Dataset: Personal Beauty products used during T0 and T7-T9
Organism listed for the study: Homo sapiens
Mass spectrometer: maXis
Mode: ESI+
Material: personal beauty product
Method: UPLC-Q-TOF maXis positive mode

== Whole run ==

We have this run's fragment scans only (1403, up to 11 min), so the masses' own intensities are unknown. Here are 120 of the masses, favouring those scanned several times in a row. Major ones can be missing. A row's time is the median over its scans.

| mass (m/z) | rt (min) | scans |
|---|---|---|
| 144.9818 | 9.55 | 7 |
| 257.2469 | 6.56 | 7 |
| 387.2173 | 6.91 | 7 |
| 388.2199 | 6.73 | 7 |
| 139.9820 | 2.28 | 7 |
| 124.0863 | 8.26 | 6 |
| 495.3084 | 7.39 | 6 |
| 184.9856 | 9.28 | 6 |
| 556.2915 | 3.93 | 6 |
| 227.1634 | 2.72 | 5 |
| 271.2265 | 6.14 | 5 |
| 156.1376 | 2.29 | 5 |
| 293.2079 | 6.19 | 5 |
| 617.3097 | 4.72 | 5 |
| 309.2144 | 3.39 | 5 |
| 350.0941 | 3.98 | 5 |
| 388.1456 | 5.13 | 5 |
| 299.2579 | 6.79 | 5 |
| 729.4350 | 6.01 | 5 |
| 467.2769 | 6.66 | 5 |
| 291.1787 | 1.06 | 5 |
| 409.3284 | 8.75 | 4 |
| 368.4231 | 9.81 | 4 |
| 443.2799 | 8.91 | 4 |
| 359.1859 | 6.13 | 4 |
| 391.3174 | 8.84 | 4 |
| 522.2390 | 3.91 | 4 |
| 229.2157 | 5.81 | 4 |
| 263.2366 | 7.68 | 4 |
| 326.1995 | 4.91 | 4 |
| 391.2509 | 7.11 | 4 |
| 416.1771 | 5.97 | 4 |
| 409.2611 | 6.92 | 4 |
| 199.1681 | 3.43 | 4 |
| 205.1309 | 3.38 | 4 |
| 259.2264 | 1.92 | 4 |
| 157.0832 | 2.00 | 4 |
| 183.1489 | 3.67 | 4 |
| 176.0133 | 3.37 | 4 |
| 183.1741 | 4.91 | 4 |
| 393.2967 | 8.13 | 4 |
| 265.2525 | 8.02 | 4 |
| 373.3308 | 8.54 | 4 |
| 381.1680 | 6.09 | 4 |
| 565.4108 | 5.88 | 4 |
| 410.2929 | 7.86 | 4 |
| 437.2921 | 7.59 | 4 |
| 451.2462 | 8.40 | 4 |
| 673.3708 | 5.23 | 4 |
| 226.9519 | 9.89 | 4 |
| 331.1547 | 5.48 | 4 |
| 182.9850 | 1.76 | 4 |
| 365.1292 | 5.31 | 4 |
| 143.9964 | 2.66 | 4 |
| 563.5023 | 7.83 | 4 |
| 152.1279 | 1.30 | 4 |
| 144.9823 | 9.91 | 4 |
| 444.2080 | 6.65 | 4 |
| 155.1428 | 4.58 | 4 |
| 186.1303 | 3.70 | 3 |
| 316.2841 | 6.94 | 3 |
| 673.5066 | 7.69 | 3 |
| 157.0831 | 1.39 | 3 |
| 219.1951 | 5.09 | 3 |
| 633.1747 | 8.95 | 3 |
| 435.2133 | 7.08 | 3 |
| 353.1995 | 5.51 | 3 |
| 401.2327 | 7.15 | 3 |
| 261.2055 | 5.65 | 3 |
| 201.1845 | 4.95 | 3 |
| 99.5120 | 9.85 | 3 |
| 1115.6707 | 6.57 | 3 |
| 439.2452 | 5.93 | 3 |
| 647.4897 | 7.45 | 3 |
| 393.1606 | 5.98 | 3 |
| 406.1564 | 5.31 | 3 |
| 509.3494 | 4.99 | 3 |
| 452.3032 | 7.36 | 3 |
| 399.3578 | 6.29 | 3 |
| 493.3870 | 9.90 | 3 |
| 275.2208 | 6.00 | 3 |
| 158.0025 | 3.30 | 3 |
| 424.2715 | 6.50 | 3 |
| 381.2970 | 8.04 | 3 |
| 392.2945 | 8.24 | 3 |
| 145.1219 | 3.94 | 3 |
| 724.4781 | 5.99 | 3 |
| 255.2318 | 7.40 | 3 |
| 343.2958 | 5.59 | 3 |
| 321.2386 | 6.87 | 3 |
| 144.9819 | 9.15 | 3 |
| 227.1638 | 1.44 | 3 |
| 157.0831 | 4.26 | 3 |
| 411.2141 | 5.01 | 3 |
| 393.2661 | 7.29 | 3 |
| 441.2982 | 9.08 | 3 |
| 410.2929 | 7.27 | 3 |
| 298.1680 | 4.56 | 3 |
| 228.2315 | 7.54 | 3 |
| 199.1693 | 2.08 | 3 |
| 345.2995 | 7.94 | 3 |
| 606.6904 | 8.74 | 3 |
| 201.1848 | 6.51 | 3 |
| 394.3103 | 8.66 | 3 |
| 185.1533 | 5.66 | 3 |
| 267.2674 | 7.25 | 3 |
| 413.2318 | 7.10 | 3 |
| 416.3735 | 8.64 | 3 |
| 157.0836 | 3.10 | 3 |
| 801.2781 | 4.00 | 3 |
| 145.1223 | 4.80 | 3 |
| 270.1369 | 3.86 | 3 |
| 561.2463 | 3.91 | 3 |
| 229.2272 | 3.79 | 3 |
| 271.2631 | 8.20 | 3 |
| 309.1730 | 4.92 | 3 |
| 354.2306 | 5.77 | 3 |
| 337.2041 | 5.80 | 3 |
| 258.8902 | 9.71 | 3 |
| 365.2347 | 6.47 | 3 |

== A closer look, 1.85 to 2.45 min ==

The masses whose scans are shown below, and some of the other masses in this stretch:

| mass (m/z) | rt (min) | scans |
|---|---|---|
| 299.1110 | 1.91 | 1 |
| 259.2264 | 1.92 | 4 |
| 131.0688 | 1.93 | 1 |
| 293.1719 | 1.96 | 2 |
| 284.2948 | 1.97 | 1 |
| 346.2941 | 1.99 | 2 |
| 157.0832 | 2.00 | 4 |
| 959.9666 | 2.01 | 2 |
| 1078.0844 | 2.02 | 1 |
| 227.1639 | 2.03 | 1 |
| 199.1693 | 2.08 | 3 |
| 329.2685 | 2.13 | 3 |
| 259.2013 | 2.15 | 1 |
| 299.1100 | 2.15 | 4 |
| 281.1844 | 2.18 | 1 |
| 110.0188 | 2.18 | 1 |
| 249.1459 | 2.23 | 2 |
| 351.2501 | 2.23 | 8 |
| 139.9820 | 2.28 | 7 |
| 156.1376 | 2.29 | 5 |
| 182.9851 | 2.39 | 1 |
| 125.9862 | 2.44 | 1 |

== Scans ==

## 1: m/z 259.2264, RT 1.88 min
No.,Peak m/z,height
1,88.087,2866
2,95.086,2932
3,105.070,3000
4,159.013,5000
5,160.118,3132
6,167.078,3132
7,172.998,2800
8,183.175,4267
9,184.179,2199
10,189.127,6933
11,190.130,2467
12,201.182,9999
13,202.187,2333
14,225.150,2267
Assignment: Fragments with one fitting formula: 88.087 C3H10N3+.

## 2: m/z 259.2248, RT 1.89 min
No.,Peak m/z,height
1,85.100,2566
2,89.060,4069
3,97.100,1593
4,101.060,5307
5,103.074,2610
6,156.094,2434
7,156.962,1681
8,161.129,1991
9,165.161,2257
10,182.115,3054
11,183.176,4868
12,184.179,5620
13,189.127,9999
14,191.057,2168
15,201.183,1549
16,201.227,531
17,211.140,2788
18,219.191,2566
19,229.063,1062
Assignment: Fragments with one fitting formula: 97.100 C7H13+.

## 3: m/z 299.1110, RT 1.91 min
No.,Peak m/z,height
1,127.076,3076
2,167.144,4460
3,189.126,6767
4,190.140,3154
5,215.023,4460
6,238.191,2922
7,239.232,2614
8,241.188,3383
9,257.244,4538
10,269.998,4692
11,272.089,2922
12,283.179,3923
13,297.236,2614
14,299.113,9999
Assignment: Best ion formula, uncertain: C12H20NaO7+. This ion alone may not settle the call.

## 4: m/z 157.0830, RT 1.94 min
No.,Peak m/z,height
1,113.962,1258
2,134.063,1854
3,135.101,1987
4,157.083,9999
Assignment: Best ion formula, uncertain: C6H14NaO3+. This ion alone may not settle the call.

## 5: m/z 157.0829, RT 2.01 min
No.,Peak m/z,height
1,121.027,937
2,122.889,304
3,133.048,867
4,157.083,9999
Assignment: Best ion formula, uncertain: C6H14NaO3+. This ion alone may not settle the call.

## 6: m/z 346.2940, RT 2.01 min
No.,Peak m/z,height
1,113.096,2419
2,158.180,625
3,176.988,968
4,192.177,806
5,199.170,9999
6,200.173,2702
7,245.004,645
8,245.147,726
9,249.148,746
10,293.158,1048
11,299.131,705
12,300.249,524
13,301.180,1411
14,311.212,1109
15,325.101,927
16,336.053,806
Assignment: Ranked ion formulas (unconfirmed): C19H40NO4+ 0.09.

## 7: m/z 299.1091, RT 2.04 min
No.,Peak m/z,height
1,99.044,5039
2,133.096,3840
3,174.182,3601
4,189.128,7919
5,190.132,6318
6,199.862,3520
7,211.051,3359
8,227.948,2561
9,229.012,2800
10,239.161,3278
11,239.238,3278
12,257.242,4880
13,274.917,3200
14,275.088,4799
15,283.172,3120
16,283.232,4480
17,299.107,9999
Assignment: Composition C12H20NaO7+; not identified further. This ion alone may not settle the call. Some main peaks are unassigned, so the spectrum may be mixed.

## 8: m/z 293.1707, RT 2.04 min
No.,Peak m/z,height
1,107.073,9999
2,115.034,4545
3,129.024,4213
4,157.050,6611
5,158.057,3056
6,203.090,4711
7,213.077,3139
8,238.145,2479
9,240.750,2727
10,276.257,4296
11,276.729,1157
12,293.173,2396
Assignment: Best ion formula, uncertain: C15H26NaO4+. This ion alone may not settle the call. Some main peaks are unassigned, so the spectrum may be mixed.

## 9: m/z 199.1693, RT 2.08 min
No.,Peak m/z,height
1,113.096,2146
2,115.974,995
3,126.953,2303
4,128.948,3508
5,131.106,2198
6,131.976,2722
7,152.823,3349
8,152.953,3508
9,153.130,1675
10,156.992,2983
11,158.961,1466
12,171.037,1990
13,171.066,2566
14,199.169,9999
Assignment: Best ion formula, uncertain: C12H23O2+. This spectrum alone may not be enough to confirm it. Some main peaks are unassigned, so the spectrum may be mixed.

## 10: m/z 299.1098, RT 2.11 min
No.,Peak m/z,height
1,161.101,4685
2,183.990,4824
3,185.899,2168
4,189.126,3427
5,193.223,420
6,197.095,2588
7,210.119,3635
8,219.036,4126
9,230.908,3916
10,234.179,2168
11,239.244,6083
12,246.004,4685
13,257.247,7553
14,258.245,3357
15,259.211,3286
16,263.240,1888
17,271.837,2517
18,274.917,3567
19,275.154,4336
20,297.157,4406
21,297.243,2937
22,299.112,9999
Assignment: Best ion formula, uncertain: C12H20NaO7+. This ion alone may not settle the call. Some main peaks are unassigned, so the spectrum may be mixed.

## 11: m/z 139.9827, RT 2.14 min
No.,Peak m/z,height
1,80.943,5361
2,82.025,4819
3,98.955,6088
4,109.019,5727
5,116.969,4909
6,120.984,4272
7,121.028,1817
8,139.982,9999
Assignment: Likely inorganic or metal-containing ion. This scan alone may not settle the call.

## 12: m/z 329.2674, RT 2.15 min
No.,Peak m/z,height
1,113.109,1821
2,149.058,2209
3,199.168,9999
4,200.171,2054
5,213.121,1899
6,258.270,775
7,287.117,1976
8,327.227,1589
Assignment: Fragments with one fitting formula: 113.109 C6H13N2+. Ranked ion formulas (unconfirmed): C19H37O4+ 0.26.

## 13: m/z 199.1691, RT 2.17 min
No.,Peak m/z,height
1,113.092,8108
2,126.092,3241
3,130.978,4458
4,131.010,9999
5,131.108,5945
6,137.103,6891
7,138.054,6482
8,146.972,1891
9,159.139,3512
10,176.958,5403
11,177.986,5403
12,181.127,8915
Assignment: Fragments with one fitting formula: 159.139 C9H19O2+, 131.108 C7H15O2+.

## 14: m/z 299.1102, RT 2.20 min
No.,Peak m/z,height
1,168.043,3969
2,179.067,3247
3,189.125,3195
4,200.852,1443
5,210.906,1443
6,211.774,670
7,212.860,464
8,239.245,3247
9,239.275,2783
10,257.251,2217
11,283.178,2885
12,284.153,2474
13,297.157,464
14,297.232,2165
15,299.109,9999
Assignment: Best ion formula, uncertain: C12H20NaO7+. This ion alone may not settle the call. Some main peaks are unassigned, so the spectrum may be mixed.

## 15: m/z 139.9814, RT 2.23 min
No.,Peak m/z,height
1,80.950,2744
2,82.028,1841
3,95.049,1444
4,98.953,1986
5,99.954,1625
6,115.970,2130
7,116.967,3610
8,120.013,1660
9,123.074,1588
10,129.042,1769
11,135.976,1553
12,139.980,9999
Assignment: Likely inorganic or metal-containing ion. This scan alone may not settle the call.

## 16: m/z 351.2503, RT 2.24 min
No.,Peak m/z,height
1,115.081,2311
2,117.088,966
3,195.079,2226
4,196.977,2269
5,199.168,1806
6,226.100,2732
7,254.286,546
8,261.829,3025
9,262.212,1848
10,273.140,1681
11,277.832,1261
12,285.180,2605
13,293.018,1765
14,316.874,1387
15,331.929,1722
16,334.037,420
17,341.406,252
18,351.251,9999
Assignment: Best ion formula, uncertain: C19H36NaO4+. This ion alone may not settle the call. Some main peaks are unassigned, so the spectrum may be mixed.

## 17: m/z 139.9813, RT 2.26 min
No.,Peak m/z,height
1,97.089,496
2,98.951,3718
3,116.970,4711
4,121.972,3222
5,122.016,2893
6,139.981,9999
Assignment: Likely inorganic or metal-containing ion. This scan alone may not settle the call.

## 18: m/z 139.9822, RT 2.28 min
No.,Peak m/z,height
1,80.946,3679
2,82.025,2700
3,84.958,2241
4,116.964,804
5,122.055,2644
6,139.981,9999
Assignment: Likely inorganic or metal-containing ion. This scan alone may not settle the call.

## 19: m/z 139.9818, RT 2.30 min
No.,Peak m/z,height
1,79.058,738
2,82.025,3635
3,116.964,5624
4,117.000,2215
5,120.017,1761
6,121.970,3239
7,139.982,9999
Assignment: Likely inorganic or metal-containing ion.

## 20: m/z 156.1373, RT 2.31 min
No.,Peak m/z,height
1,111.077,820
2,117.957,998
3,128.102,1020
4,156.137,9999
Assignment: Best ion formula, uncertain: C9H18NO+. This scan alone may not settle the call.

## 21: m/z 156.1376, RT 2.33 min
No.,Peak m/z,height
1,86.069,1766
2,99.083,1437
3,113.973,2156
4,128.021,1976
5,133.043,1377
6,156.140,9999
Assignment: Best ion formula, uncertain: C9H18NO+. This scan alone may not settle the call.

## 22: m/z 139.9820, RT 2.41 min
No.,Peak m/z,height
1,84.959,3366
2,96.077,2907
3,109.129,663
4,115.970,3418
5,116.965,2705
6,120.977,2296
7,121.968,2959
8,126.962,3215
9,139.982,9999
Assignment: Likely inorganic or metal-containing ion. This scan alone may not settle the call.

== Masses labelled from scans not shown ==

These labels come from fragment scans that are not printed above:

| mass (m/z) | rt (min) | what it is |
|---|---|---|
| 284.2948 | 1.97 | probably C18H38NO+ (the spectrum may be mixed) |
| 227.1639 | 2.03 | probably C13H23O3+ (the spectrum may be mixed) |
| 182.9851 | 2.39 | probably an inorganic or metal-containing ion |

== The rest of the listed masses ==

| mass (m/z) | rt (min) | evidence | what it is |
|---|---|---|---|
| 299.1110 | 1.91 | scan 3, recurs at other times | tentatively C12H20NaO7+ (perhaps background, or a peak's tail) |
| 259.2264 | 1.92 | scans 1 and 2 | not assigned |
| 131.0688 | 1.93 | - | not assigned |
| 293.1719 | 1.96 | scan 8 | tentatively C15H26NaO4+ (the spectrum may be mixed) |
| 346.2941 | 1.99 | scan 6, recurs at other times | not assigned (perhaps background, or a peak's tail) |
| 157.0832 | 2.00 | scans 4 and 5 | tentatively C6H14NaO3+ |
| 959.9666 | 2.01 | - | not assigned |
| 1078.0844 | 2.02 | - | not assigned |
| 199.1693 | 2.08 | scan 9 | tentatively C12H23O2+ (the spectrum may be mixed) |
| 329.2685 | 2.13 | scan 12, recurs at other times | not assigned (perhaps background, or a peak's tail) |
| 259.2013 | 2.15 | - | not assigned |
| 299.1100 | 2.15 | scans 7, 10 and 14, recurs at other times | probably C12H20NaO7+ (the spectrum may be mixed) (perhaps background, or a peak's tail) |
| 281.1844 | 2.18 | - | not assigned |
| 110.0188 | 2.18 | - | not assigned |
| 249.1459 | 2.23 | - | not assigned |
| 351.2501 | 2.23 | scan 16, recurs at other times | tentatively C19H36NaO4+ (the spectrum may be mixed) (perhaps background, or a peak's tail) |
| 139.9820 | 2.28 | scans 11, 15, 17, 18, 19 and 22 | probably an inorganic or metal-containing ion |
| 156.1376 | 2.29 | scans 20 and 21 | tentatively C9H18NO+ |
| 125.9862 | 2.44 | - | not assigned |